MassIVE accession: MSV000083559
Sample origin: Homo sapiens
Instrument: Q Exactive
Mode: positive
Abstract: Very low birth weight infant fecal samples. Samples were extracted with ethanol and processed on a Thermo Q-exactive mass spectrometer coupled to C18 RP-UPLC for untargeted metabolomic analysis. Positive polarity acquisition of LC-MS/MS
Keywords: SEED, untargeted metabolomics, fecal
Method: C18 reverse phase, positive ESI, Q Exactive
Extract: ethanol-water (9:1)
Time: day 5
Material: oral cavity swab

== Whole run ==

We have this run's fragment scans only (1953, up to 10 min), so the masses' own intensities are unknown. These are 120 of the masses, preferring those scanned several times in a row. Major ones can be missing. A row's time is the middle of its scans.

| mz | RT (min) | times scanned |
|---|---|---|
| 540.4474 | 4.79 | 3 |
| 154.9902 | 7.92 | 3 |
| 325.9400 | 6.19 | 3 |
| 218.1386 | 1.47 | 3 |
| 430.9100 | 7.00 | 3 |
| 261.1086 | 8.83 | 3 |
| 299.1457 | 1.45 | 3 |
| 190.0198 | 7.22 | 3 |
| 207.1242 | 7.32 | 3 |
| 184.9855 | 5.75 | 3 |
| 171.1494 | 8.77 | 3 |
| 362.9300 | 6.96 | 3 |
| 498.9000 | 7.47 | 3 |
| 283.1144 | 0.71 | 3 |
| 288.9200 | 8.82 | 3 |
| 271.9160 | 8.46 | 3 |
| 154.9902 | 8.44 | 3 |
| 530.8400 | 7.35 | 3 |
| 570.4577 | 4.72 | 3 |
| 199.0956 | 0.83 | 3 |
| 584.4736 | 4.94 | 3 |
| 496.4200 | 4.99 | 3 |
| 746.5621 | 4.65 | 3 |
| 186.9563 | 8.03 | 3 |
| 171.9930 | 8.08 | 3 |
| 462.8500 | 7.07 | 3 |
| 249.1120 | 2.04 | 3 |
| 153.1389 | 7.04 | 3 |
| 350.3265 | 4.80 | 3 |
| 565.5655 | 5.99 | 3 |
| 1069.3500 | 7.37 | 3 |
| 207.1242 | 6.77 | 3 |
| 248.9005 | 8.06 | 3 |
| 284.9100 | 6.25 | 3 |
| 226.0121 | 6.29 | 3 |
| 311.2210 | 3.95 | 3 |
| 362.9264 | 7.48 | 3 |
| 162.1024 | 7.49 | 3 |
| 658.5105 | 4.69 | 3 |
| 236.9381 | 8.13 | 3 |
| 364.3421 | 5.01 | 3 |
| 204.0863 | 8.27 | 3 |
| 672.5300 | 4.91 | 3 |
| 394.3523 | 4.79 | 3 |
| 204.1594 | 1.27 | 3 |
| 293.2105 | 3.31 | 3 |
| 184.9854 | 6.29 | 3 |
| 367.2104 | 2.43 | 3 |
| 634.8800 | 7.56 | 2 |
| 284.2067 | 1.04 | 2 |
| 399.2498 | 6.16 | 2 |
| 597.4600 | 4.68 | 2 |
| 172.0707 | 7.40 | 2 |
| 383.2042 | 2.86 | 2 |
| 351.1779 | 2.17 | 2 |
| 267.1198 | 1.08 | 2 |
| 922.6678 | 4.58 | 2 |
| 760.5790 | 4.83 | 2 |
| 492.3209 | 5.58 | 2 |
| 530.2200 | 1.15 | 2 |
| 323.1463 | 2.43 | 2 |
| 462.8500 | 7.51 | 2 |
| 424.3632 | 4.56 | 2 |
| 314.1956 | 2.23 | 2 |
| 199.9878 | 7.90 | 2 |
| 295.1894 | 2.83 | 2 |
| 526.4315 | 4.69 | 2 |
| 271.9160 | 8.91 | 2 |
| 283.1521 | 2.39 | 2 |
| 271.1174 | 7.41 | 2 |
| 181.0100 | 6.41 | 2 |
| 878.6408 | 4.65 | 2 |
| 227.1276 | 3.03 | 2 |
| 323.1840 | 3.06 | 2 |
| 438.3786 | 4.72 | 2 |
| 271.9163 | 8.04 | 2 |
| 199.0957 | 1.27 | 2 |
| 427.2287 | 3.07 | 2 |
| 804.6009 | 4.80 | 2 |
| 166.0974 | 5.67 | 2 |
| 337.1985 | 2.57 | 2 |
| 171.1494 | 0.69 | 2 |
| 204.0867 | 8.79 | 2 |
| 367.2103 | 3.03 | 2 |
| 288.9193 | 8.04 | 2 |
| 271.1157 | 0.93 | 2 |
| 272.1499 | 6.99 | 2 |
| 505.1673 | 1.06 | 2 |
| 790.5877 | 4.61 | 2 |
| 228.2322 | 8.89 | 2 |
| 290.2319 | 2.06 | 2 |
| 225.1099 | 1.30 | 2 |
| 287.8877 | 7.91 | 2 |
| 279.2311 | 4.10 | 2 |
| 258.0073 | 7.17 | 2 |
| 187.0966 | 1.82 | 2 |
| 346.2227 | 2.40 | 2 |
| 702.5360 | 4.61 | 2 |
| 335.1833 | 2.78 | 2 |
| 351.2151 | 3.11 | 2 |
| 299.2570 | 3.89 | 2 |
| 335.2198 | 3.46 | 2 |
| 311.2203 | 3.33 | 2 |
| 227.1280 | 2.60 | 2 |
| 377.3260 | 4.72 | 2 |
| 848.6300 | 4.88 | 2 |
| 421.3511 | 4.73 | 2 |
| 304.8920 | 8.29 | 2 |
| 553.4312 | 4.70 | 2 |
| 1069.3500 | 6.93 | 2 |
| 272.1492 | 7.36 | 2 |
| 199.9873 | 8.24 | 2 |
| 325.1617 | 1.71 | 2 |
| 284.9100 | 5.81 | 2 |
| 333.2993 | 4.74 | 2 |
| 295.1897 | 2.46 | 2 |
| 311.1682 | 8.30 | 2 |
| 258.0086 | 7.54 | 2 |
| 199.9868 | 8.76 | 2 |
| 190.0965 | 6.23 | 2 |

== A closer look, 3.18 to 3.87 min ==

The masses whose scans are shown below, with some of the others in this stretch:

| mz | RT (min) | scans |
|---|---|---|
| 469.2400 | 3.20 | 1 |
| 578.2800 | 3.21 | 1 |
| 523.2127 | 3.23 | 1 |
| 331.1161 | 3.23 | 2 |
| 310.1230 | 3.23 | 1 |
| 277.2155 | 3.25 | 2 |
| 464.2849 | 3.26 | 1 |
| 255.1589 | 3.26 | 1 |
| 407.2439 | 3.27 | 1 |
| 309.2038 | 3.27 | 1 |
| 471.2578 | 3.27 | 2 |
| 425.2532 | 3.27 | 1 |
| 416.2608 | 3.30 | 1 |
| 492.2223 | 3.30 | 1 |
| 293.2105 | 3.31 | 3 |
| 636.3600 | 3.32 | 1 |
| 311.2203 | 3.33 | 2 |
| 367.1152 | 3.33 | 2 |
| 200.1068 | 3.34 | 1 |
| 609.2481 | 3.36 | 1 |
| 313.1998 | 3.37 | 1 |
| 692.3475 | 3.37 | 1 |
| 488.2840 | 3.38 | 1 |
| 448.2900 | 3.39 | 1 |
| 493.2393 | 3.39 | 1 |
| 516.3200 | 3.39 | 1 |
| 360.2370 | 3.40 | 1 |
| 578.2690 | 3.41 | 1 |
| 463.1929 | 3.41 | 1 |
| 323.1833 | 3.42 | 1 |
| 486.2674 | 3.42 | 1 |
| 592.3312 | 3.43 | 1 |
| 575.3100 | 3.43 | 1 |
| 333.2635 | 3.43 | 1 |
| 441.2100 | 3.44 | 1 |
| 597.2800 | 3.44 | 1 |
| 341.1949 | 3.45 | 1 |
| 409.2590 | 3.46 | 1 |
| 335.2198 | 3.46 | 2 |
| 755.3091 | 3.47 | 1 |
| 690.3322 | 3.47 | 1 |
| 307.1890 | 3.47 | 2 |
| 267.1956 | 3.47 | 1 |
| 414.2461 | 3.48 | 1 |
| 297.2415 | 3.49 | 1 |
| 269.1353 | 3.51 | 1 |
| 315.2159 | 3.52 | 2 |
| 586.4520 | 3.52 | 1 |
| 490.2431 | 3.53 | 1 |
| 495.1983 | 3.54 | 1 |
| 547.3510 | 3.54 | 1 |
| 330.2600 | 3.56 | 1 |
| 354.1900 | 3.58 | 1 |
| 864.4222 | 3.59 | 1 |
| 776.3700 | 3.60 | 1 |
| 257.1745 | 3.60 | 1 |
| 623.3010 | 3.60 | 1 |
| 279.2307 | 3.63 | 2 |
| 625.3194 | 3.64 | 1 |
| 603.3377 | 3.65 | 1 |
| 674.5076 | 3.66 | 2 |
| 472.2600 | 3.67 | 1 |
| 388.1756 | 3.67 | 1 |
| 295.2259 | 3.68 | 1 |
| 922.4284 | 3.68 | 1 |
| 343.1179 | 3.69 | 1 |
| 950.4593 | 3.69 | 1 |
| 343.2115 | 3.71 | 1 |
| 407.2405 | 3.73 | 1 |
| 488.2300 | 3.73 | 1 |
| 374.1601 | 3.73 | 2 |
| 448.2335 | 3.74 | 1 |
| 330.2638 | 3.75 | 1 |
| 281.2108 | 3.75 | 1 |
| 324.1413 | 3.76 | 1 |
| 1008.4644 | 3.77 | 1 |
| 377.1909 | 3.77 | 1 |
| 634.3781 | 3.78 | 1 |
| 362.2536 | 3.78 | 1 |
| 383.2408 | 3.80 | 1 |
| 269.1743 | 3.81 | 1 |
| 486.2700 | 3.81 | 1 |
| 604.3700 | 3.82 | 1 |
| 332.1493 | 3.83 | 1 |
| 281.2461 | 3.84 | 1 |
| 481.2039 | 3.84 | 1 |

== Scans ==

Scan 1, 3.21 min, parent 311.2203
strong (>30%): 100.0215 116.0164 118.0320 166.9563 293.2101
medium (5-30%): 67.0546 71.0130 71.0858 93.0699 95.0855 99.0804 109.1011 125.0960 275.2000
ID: Ion formula C18H31O4+; adduct and structure open. A better scan would help confirm this. Estimated probability 0.98.
Peak formulas, by exact mass:
  293.2101 = C18H29O3+ (loss of H2O)
  275.2000 = C18H27O2+ (loss of 2 H2O)
  125.0960 = C8H13O+ (loss of C10H18O3)
  109.1011 = C8H13+
  99.0804 = C6H11O+
  95.0855 = C7H11+
  93.0699 = C7H9+
  71.0858 = C5H11+
  71.0130 = C3H3O2+
  67.0546 = C5H7+

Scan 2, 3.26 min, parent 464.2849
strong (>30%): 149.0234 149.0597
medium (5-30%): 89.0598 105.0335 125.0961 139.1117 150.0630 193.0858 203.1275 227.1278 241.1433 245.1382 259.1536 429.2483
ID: Best ion formula, uncertain: C22H42NO9+.
Peak formulas, by exact mass:
  429.2483 = C22H37O8+ (loss of H2O + NH3)
  259.1536 = C13H23O5+
  245.1382 = C12H21O5+
  241.1433 = C13H21O4+
  227.1278 = C12H19O4+
  203.1275 = C10H19O4+
  193.0858 = C11H13O3+
  149.0597 = C9H9O2+
  149.0234 = C8H5O3+
  139.1117 = C9H15O+
  125.0961 = C8H13O+
  105.0335 = C7H5O+
  89.0598 = C4H9O2+

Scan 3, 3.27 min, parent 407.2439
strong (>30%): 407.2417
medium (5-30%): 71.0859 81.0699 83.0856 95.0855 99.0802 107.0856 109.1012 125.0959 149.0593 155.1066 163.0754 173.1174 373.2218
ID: Low-mass fragments fit 109.1012 C8H13+, 107.0856 C8H11+, 95.0855 C7H11+, 83.0856 C6H11+, 81.0699 C6H9+, 71.0859 C5H11+. Ranked ion formulas (unconfirmed): C23H35O6+, score 0.33.

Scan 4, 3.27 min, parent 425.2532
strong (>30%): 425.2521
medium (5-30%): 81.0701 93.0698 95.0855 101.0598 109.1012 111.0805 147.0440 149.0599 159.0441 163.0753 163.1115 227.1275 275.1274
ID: Ion C23H37O7+, likely [M+H]+ of C23H36O7; structure open. A better scan would help confirm this. Estimated probability 0.72.
Peak formulas, by exact mass:
  425.2521 = C23H37O7+ (precursor)
  227.1275 = C12H19O4+ (loss of C11H18O3)
  163.1115 = C11H15O+
  163.0753 = C10H11O2+
  159.0441 = C10H7O2+
  149.0599 = C9H9O2+
  147.0440 = C9H7O2+
  111.0805 = C7H11O+
  109.1012 = C8H13+
  101.0598 = C5H9O2+
  95.0855 = C7H11+
  93.0698 = C7H9+
  81.0701 = C6H9+

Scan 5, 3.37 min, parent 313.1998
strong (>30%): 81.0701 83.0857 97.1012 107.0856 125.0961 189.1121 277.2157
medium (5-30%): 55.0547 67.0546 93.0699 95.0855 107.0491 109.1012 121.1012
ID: Best ion formula, uncertain: C17H29O5+. Estimated probability 0.88.
Peak formulas, by exact mass:
  189.1121 = C9H17O4+ (loss of C8H12O)
  125.0961 = C8H13O+ (loss of C9H16O4)
  121.1012 = C9H13+ (loss of C8H16O5)
  109.1012 = C8H13+
  107.0856 = C8H11+
  107.0491 = C7H7O+
  97.1012 = C7H13+
  95.0855 = C7H11+
  93.0699 = C7H9+
  83.0857 = C6H11+
  81.0701 = C6H9+
  67.0546 = C5H7+
  55.0547 = C4H7+

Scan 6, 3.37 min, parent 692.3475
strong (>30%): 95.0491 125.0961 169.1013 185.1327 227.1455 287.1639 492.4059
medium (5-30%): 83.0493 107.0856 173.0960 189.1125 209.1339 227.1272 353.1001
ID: Low-mass fragments fit 169.1013 C13H13+, 107.0856 C8H11+.

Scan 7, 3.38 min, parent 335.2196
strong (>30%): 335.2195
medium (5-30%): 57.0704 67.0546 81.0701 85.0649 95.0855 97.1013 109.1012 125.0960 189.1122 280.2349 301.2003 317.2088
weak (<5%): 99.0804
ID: Best ion formula, uncertain: C18H32NaO4+. Estimated probability 0.90.
Peak formulas, by exact mass:
  335.2195 = C18H32NaO4+ (precursor)
  317.2088 = C18H30NaO3+ (loss of H2O)
  189.1122 = C9H17O4+ (loss of C9H15Na)
  125.0960 = C8H13O+
  109.1012 = C8H13+
  99.0804 = C6H11O+
  97.1013 = C7H13+
  95.0855 = C7H11+
  85.0649 = C5H9O+
  81.0701 = C6H9+
  67.0546 = C5H7+
  57.0704 = C4H9+

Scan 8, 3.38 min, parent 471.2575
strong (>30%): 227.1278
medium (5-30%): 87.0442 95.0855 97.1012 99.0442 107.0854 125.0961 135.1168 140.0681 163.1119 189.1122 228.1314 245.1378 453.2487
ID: Ion C24H39O9+, likely [M+H]+ of C24H38O9; structure open. Estimated probability 0.82.
Peak formulas, by exact mass:
  453.2487 = C24H37O8+ (loss of H2O)
  245.1378 = C12H21O5+
  227.1278 = C12H19O4+
  189.1122 = C9H17O4+
  163.1119 = C11H15O+
  135.1168 = C10H15+
  125.0961 = C8H13O+
  107.0854 = C8H11+
  99.0442 = C5H7O2+
  97.1012 = C7H13+
  95.0855 = C7H11+
  87.0442 = C4H7O2+

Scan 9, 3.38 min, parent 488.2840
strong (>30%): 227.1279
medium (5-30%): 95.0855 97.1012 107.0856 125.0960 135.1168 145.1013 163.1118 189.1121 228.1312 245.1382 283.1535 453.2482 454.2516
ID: Best ion formula, uncertain: C24H42NO9+. This ion alone may not settle the call. Estimated probability 0.65.
Peak formulas, by exact mass:
  453.2482 = C24H37O8+ (loss of H2O + NH3)
  283.1535 = C15H23O5+
  245.1382 = C12H21O5+
  227.1279 = C12H19O4+
  189.1121 = C9H17O4+
  163.1118 = C11H15O+
  145.1013 = C11H13+
  135.1168 = C10H15+
  125.0960 = C8H13O+
  107.0856 = C8H11+
  97.1012 = C7H13+
  95.0855 = C7H11+

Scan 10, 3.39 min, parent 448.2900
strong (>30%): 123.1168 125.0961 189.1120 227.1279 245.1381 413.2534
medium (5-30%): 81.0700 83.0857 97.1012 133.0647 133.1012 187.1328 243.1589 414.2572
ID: Best ion formula, uncertain: C22H42NO8+.
Peak formulas, by exact mass:
  413.2534 = C22H37O7+ (loss of H2O + NH3)
  245.1381 = C12H21O5+
  243.1589 = C13H23O4+
  227.1279 = C12H19O4+
  189.1120 = C9H17O4+
  187.1328 = C10H19O3+
  133.1012 = C10H13+
  133.0647 = C9H9O+
  125.0961 = C8H13O+
  123.1168 = C9H15+
  97.1012 = C7H13+
  83.0857 = C6H11+
  81.0700 = C6H9+

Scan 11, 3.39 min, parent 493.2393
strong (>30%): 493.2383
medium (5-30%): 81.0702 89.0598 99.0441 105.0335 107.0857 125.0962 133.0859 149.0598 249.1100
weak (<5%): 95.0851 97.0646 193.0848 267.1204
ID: Best ion formula, uncertain: C24H38NaO9+. Estimated probability 0.56.
Peak formulas, by exact mass:
  493.2383 = C24H38NaO9+ (precursor)
  267.1204 = C12H20NaO5+
  249.1100 = C12H18NaO4+
  149.0598 = C9H9O2+
  133.0859 = C6H13O3+
  125.0962 = C8H13O+
  107.0857 = C8H11+
  105.0335 = C7H5O+
  99.0441 = C5H7O2+
  97.0646 = C6H9O+
  95.0851 = C7H11+
  89.0598 = C4H9O2+
  81.0702 = C6H9+

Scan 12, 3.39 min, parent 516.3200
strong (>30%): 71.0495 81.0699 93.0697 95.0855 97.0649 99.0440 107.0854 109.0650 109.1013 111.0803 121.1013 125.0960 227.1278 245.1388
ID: Best ion formula, uncertain: C26H46NO9+. Estimated probability 0.51.
Structure candidates for C26H42O9 [M+NH4]+, most likely first:
  Pseudomonic acid D, CC(=CC(=O)OCCCCC=CCCC(=O)O)CC1OCC(CC2OC2C(C)C(C)O)C(O)C1O: 43%
  something else: 57%
Peak formulas, by exact mass:
  245.1388 = C12H21O5+
  227.1278 = C12H19O4+
  125.0960 = C8H13O+
  121.1013 = C9H13+
  111.0803 = C7H11O+
  109.1013 = C8H13+
  109.0650 = C7H9O+
  107.0854 = C8H11+
  99.0440 = C5H7O2+
  97.0649 = C6H9O+
  95.0855 = C7H11+
  93.0697 = C7H9+
  81.0699 = C6H9+
  71.0495 = C4H7O+

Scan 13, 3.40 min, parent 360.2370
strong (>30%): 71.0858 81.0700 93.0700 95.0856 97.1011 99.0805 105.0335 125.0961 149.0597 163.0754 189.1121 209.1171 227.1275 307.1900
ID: A weak lead: FA 18:3;O4, C18H30O6, [M+NH4]+. Estimated probability 0.57.
Peak formulas, by exact mass:
  307.1900 = C18H27O4+ (loss of 2 H2O + NH3)
  227.1275 = C12H19O4+ (loss of C6H15NO2)
  189.1121 = C9H17O4+ (loss of C9H17NO2)
  163.0754 = C10H11O2+
  149.0597 = C9H9O2+
  125.0961 = C8H13O+
  105.0335 = C7H5O+
  99.0805 = C6H11O+
  97.1011 = C7H13+
  95.0856 = C7H11+
  93.0700 = C7H9+
  81.0700 = C6H9+
  71.0858 = C5H11+

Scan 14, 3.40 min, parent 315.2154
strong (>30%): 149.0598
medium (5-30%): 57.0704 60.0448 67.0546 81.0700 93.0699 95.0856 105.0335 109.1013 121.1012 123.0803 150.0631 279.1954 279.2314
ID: Ion C17H31O5+, likely [M+H]+ of C17H30O5; structure open. Estimated probability 0.80.
Peak formulas, by exact mass:
  279.1954 = C17H27O3+ (loss of 2 H2O)
  149.0598 = C9H9O2+
  123.0803 = C8H11O+ (loss of C9H20O4)
  121.1012 = C9H13+ (loss of C8H18O5)
  109.1013 = C8H13+
  105.0335 = C7H5O+
  95.0856 = C7H11+
  93.0699 = C7H9+
  81.0700 = C6H9+
  67.0546 = C5H7+
  57.0704 = C4H9+

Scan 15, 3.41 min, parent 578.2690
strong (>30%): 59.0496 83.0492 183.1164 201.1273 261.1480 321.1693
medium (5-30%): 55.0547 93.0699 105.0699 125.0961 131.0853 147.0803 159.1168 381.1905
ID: Low-mass fragments fit 159.1168 C12H15+, 131.0853 C10H11+, 105.0699 C8H9+, 93.0699 C7H9+, 59.0496 C3H7O+, 55.0547 C4H7+.

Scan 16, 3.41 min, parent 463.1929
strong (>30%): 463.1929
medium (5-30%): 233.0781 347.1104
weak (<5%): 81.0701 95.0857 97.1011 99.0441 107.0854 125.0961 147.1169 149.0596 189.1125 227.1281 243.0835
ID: Best ion formula, uncertain: C22H32NaO9+. A better scan would help confirm this. Estimated probability 0.87.
Peak formulas, by exact mass:
  463.1929 = C22H32NaO9+ (precursor)
  347.1104 = C16H20NaO7+ (loss of C6H12O2)
  243.0835 = C9H16NaO6+
  233.0781 = C11H14NaO4+
  227.1281 = C12H19O4+
  189.1125 = C9H17O4+
  149.0596 = C9H9O2+
  147.1169 = C11H15+
  125.0961 = C8H13O+
  107.0854 = C8H11+
  99.0441 = C5H7O2+
  97.1011 = C7H13+
  95.0857 = C7H11+
  81.0701 = C6H9+

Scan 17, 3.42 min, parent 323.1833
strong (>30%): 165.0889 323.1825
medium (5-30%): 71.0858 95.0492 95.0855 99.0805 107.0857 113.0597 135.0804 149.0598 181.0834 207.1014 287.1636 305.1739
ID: Neutral losses: H2O to 305.1739, 2 H2O to 287.1636. Low-mass fragments fit 107.0857 C8H11+, 95.0855 C7H11+, 71.0858 C5H11+. Ranked ion formulas (unconfirmed): C16H28NaO5+, score 0.31.

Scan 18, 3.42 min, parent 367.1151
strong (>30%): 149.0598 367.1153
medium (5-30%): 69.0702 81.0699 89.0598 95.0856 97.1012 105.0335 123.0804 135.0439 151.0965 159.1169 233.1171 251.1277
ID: Best ion formula, uncertain: C19H20NaO6+. A better scan would help confirm this. Estimated probability 0.66.
Peak formulas, by exact mass:
  367.1153 = C19H20NaO6+ (precursor)
  233.1171 = C14H17O3+ (loss of C5H3NaO3)
  159.1169 = C12H15+
  149.0598 = C9H9O2+
  135.0439 = C8H7O2+
  123.0804 = C8H11O+
  105.0335 = C7H5O+
  97.1012 = C7H13+
  95.0856 = C7H11+
  89.0598 = C4H9O2+
  81.0699 = C6H9+
  69.0702 = C5H9+

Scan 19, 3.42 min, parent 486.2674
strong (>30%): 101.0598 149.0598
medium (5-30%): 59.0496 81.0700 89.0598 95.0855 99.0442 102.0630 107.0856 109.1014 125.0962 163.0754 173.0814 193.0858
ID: Low-mass fragments fit 109.1014 C8H13+, 107.0856 C8H11+, 95.0855 C7H11+, 89.0598 C4H9O2+, 81.0700 C6H9+, 59.0496 C3H7O+. Ranked ion formulas (unconfirmed): C24H40NO9+, score 0.23.

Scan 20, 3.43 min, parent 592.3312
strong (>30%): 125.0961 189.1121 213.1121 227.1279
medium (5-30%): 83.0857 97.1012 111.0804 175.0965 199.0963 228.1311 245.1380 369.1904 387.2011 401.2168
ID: Best ion formula, uncertain: C28H50NO12+.
Peak formulas, by exact mass:
  401.2168 = C20H33O8+ (loss of C8H17NO4)
  387.2011 = C19H31O8+
  369.1904 = C19H29O7+
  245.1380 = C12H21O5+
  227.1279 = C12H19O4+
  213.1121 = C11H17O4+
  199.0963 = C10H15O4+
  189.1121 = C9H17O4+
  175.0965 = C8H15O4+
  125.0961 = C8H13O+
  111.0804 = C7H11O+
  97.1012 = C7H13+
  83.0857 = C6H11+

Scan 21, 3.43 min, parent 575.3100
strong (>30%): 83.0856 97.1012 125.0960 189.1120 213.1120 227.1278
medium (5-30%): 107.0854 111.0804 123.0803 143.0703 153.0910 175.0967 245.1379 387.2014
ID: Best ion formula, uncertain: C28H47O12+.
Peak formulas, by exact mass:
  387.2014 = C19H31O8+ (loss of C9H16O4)
  245.1379 = C12H21O5+
  227.1278 = C12H19O4+
  213.1120 = C11H17O4+
  189.1120 = C9H17O4+
  175.0967 = C8H15O4+
  153.0910 = C9H13O2+
  143.0703 = C7H11O3+
  125.0960 = C8H13O+
  123.0803 = C8H11O+
  111.0804 = C7H11O+
  107.0854 = C8H11+
  97.1012 = C7H13+
  83.0856 = C6H11+

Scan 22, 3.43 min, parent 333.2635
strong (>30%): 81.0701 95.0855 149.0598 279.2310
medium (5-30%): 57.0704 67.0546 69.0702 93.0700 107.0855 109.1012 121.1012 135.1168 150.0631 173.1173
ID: Ion formula C18H37O5+; adduct and structure open. Estimated probability 1.00. Likely class: Fatty Acyls.
Peak formulas, by exact mass:
  279.2310 = C18H31O2+ (loss of 3 H2O)
  173.1173 = C9H17O3+ (loss of C9H20O2)
  135.1168 = C10H15+
  121.1012 = C9H13+
  109.1012 = C8H13+
  107.0855 = C8H11+
  95.0855 = C7H11+
  93.0700 = C7H9+
  81.0701 = C6H9+
  69.0702 = C5H9+
  67.0546 = C5H7+
  57.0704 = C4H9+

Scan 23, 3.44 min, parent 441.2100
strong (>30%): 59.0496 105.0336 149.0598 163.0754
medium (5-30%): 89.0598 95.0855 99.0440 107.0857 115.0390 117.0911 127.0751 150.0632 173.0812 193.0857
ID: Best ion formula, uncertain: C22H33O9+. Estimated probability 0.64.
Peak formulas, by exact mass:
  193.0857 = C11H13O3+
  173.0812 = C8H13O4+
  163.0754 = C10H11O2+
  149.0598 = C9H9O2+
  127.0751 = C7H11O2+
  117.0911 = C6H13O2+
  115.0390 = C5H7O3+
  107.0857 = C8H11+
  105.0336 = C7H5O+
  99.0440 = C5H7O2+
  95.0855 = C7H11+
  89.0598 = C4H9O2+
  59.0496 = C3H7O+

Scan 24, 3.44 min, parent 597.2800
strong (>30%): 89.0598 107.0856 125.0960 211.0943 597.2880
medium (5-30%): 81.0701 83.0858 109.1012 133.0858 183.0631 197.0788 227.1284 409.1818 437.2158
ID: Low-mass fragments fit 109.1012 C8H13+, 107.0856 C8H11+, 89.0598 C4H9O2+, 83.0858 C6H11+, 81.0701 C6H9+.

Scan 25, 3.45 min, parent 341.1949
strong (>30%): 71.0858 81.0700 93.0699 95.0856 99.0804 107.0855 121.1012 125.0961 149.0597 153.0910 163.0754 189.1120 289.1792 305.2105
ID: Best ion formula, uncertain: C18H29O6+. A better scan would help confirm this. Estimated probability 0.83.
Peak formulas, by exact mass:
  189.1120 = C9H17O4+ (loss of C9H12O2)
  163.0754 = C10H11O2+ (loss of C8H18O4)
  153.0910 = C9H13O2+ (loss of C9H16O4)
  149.0597 = C9H9O2+ (loss of C9H20O4)
  125.0961 = C8H13O+
  121.1012 = C9H13+
  107.0855 = C8H11+
  99.0804 = C6H11O+
  95.0856 = C7H11+
  93.0699 = C7H9+
  81.0700 = C6H9+
  71.0858 = C5H11+

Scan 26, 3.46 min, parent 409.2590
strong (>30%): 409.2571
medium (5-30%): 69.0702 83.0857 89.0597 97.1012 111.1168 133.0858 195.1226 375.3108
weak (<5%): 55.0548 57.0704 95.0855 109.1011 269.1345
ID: Best ion formula, uncertain: C21H38NaO6+. This ion alone may not settle the call. Estimated probability 0.62.
Peak formulas, by exact mass:
  409.2571 = C21H38NaO6+ (precursor)
  269.1345 = C12H22NaO5+ (loss of C9H16O)
  195.1226 = C8H19O5+
  111.1168 = C8H15+
  109.1011 = C8H13+
  97.1012 = C7H13+
  95.0855 = C7H11+
  83.0857 = C6H11+
  69.0702 = C5H9+
  57.0704 = C4H9+
  55.0548 = C4H7+

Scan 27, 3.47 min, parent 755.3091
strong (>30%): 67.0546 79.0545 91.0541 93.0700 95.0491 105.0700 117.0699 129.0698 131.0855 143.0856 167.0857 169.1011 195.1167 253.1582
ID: Best ion formula, uncertain: C34H52NaO17+. This ion alone may not settle the call. Estimated probability 0.73.
Peak formulas, by exact mass:
  253.1582 = C18H21O+
  195.1167 = C15H15+
  169.1011 = C13H13+
  167.0857 = C13H11+
  143.0856 = C11H11+
  131.0855 = C10H11+
  129.0698 = C10H9+
  117.0699 = C9H9+
  105.0700 = C8H9+
  95.0491 = C6H7O+
  93.0700 = C7H9+
  91.0541 = C7H7+
  79.0545 = C6H7+
  67.0546 = C5H7+

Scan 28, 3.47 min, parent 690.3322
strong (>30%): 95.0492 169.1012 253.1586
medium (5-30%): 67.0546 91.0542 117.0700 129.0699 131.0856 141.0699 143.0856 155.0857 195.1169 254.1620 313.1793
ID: Ion C32H52NO15+, likely [M+NH4]+ of C32H48O15; structure open. Estimated probability 0.82.
Peak formulas, by exact mass:
  313.1793 = C20H25O3+
  253.1586 = C18H21O+
  195.1169 = C15H15+
  169.1012 = C13H13+
  155.0857 = C12H11+
  143.0856 = C11H11+
  141.0699 = C11H9+
  131.0856 = C10H11+
  129.0699 = C10H9+
  117.0700 = C9H9+
  95.0492 = C6H7O+
  91.0542 = C7H7+
  67.0546 = C5H7+

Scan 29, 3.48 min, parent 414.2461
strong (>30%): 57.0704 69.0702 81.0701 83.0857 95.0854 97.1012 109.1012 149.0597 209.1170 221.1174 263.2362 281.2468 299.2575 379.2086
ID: Best ion formula, uncertain: C19H37NNaO7+. This ion alone may not settle the call. Estimated probability 0.66.
Peak formulas, by exact mass:
  299.2575 = C18H35O3+ (loss of CH2NNaO4)
  221.1174 = C13H17O3+
  209.1170 = C12H17O3+
  149.0597 = C9H9O2+
  109.1012 = C8H13+
  97.1012 = C7H13+
  95.0854 = C7H11+
  83.0857 = C6H11+
  81.0701 = C6H9+
  69.0702 = C5H9+
  57.0704 = C4H9+

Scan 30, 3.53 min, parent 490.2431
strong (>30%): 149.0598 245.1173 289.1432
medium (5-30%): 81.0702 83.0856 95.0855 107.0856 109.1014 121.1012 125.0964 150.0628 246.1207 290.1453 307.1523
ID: Low-mass fragments fit 121.1012 C9H13+, 109.1014 C8H13+, 107.0856 C8H11+, 95.0855 C7H11+, 83.0856 C6H11+, 81.0702 C6H9+.

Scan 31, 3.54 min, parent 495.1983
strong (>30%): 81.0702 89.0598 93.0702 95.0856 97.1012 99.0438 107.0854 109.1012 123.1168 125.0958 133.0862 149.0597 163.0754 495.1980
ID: Low-mass fragments fit 123.1168 C9H15+, 109.1012 C8H13+, 107.0854 C8H11+, 97.1012 C7H13+, 95.0856 C7H11+, 93.0702 C7H9+, 89.0598 C4H9O2+, 81.0702 C6H9+. Ranked ion formulas (unconfirmed): C28H31O8+, score 0.13. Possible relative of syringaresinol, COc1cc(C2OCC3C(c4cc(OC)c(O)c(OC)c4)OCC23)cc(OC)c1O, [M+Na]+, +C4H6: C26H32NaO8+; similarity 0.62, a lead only.

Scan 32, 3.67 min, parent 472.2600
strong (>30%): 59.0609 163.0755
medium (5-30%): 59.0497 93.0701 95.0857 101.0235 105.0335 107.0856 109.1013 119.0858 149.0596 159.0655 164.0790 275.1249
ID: Low-mass fragments fit 119.0858 C9H11+, 109.1013 C8H13+, 107.0856 C8H11+, 101.0235 C4H5O3+, 95.0857 C7H11+, 93.0701 C7H9+, 59.0609 C2H7N2+, 59.0497 C3H7O+.

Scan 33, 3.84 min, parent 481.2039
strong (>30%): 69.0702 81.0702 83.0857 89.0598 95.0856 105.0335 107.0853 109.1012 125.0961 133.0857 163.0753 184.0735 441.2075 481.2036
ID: Low-mass fragments fit 109.1012 C8H13+, 107.0853 C8H11+, 95.0856 C7H11+, 89.0598 C4H9O2+, 83.0857 C6H11+, 81.0702 C6H9+, 69.0702 C5H9+. Ranked ion formulas (unconfirmed): C19H33N2O12+, score 0.21.

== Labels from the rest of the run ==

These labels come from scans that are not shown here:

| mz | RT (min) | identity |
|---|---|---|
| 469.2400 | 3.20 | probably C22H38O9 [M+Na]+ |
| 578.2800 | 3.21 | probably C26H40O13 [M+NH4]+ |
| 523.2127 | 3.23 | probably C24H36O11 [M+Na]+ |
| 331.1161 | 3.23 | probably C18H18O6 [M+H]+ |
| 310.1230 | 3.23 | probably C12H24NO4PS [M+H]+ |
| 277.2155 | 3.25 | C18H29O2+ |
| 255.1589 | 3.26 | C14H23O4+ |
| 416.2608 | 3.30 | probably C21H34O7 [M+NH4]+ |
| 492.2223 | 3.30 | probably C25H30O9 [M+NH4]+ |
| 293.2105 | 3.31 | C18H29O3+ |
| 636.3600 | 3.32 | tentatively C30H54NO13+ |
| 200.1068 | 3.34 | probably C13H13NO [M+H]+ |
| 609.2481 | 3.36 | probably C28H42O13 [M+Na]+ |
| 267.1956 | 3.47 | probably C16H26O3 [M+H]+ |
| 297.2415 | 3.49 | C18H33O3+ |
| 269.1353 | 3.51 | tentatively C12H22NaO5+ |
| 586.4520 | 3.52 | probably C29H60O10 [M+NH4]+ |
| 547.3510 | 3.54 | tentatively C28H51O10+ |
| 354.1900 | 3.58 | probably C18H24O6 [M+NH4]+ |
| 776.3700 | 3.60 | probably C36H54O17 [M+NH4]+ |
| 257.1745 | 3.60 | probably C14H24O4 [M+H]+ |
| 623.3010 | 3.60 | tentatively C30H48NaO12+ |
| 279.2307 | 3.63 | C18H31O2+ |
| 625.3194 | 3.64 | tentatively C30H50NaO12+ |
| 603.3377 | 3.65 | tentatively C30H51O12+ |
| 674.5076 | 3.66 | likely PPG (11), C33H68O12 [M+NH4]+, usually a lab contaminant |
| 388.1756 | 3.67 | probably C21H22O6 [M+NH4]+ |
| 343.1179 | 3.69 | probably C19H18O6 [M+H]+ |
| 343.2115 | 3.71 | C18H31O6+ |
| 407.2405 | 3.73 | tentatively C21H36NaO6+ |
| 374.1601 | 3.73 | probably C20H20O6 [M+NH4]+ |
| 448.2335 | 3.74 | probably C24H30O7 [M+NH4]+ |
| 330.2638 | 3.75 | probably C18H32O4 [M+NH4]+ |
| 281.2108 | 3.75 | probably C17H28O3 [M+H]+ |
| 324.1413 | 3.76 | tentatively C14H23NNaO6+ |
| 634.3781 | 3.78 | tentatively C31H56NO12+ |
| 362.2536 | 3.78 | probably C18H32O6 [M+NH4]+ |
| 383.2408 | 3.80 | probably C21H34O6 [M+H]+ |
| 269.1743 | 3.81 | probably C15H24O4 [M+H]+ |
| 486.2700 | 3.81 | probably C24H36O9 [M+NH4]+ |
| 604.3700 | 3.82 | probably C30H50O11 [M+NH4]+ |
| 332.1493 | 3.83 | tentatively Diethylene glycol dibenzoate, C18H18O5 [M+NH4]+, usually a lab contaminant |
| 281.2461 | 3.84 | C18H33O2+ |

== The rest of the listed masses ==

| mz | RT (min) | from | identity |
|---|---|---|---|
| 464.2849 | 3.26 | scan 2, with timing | probably [M+NH4]+ of the molecule that gives 469.2400 (C22H38O9) |
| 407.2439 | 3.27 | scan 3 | unassigned |
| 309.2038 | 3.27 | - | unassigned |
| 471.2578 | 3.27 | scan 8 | probably C24H38O9 [M+H]+, in a PEG-type series, so probably a contaminant |
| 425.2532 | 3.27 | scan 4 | probably C23H36O7 [M+H]+ |
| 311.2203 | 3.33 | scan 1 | probably C18H31O4+ |
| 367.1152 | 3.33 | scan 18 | tentatively C19H20NaO6+ |
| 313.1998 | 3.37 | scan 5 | tentatively C17H29O5+ |
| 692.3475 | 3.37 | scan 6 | unassigned |
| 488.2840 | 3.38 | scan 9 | tentatively C24H42NO9+ |
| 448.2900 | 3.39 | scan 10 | tentatively C22H42NO8+ |
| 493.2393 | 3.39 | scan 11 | tentatively C24H38NaO9+ |
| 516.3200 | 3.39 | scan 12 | tentatively C26H46NO9+ |
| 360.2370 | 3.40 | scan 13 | tentatively FA 18:3;O4, C18H30O6 [M+NH4]+ |
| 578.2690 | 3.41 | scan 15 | unassigned |
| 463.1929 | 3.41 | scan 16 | tentatively C22H32NaO9+ |
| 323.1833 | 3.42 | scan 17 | unassigned |
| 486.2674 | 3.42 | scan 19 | unassigned |
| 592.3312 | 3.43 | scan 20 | tentatively C28H50NO12+ |
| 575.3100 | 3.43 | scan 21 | tentatively C28H47O12+ |
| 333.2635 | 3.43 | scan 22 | C18H37O5+ |
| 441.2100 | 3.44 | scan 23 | tentatively C22H33O9+ |
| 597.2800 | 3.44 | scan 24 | unassigned |
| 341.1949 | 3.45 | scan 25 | tentatively C18H29O6+ |
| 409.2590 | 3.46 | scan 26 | tentatively C21H38NaO6+ |
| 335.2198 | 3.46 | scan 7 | tentatively C18H32NaO4+ |
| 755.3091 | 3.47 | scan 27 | tentatively C34H52NaO17+ |
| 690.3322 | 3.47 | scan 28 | probably C32H48O15 [M+NH4]+ |
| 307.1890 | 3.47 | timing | probably [M+H-2H2O]+ of the molecule that gives 360.2370 (tentatively FA 18:3;O4) |
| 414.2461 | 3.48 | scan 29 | tentatively C19H37NNaO7+ |
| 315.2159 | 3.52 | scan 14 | probably C17H30O5 [M+H]+ |
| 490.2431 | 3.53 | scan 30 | unassigned |
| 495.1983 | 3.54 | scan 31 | unassigned |
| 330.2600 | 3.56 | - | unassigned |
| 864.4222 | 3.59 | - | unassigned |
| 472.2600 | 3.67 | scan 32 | unassigned |
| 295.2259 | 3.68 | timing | probably [M+H-H2O]+ of the molecule that gives 330.2638 (C18H32O4) |
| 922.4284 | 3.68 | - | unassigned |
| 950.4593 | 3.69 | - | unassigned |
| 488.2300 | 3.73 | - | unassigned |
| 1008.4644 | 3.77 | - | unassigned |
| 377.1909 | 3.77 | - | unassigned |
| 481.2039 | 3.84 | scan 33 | unassigned |

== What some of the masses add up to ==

- At 3.20 min, 2 masses probably come from one molecule, C22H38O9: 469.2400 [M+Na]+ and 464.2849 [M+NH4]+.
- At 3.40 min, 2 masses probably come from one molecule, tentatively FA 18:3;O4 (C18H30O6): 360.2370 [M+NH4]+ and 307.1890 [M+H-2H2O]+.
- At 3.75 min, 2 masses probably come from one molecule, C18H32O4: 330.2638 [M+NH4]+ and 295.2259 [M+H-H2O]+.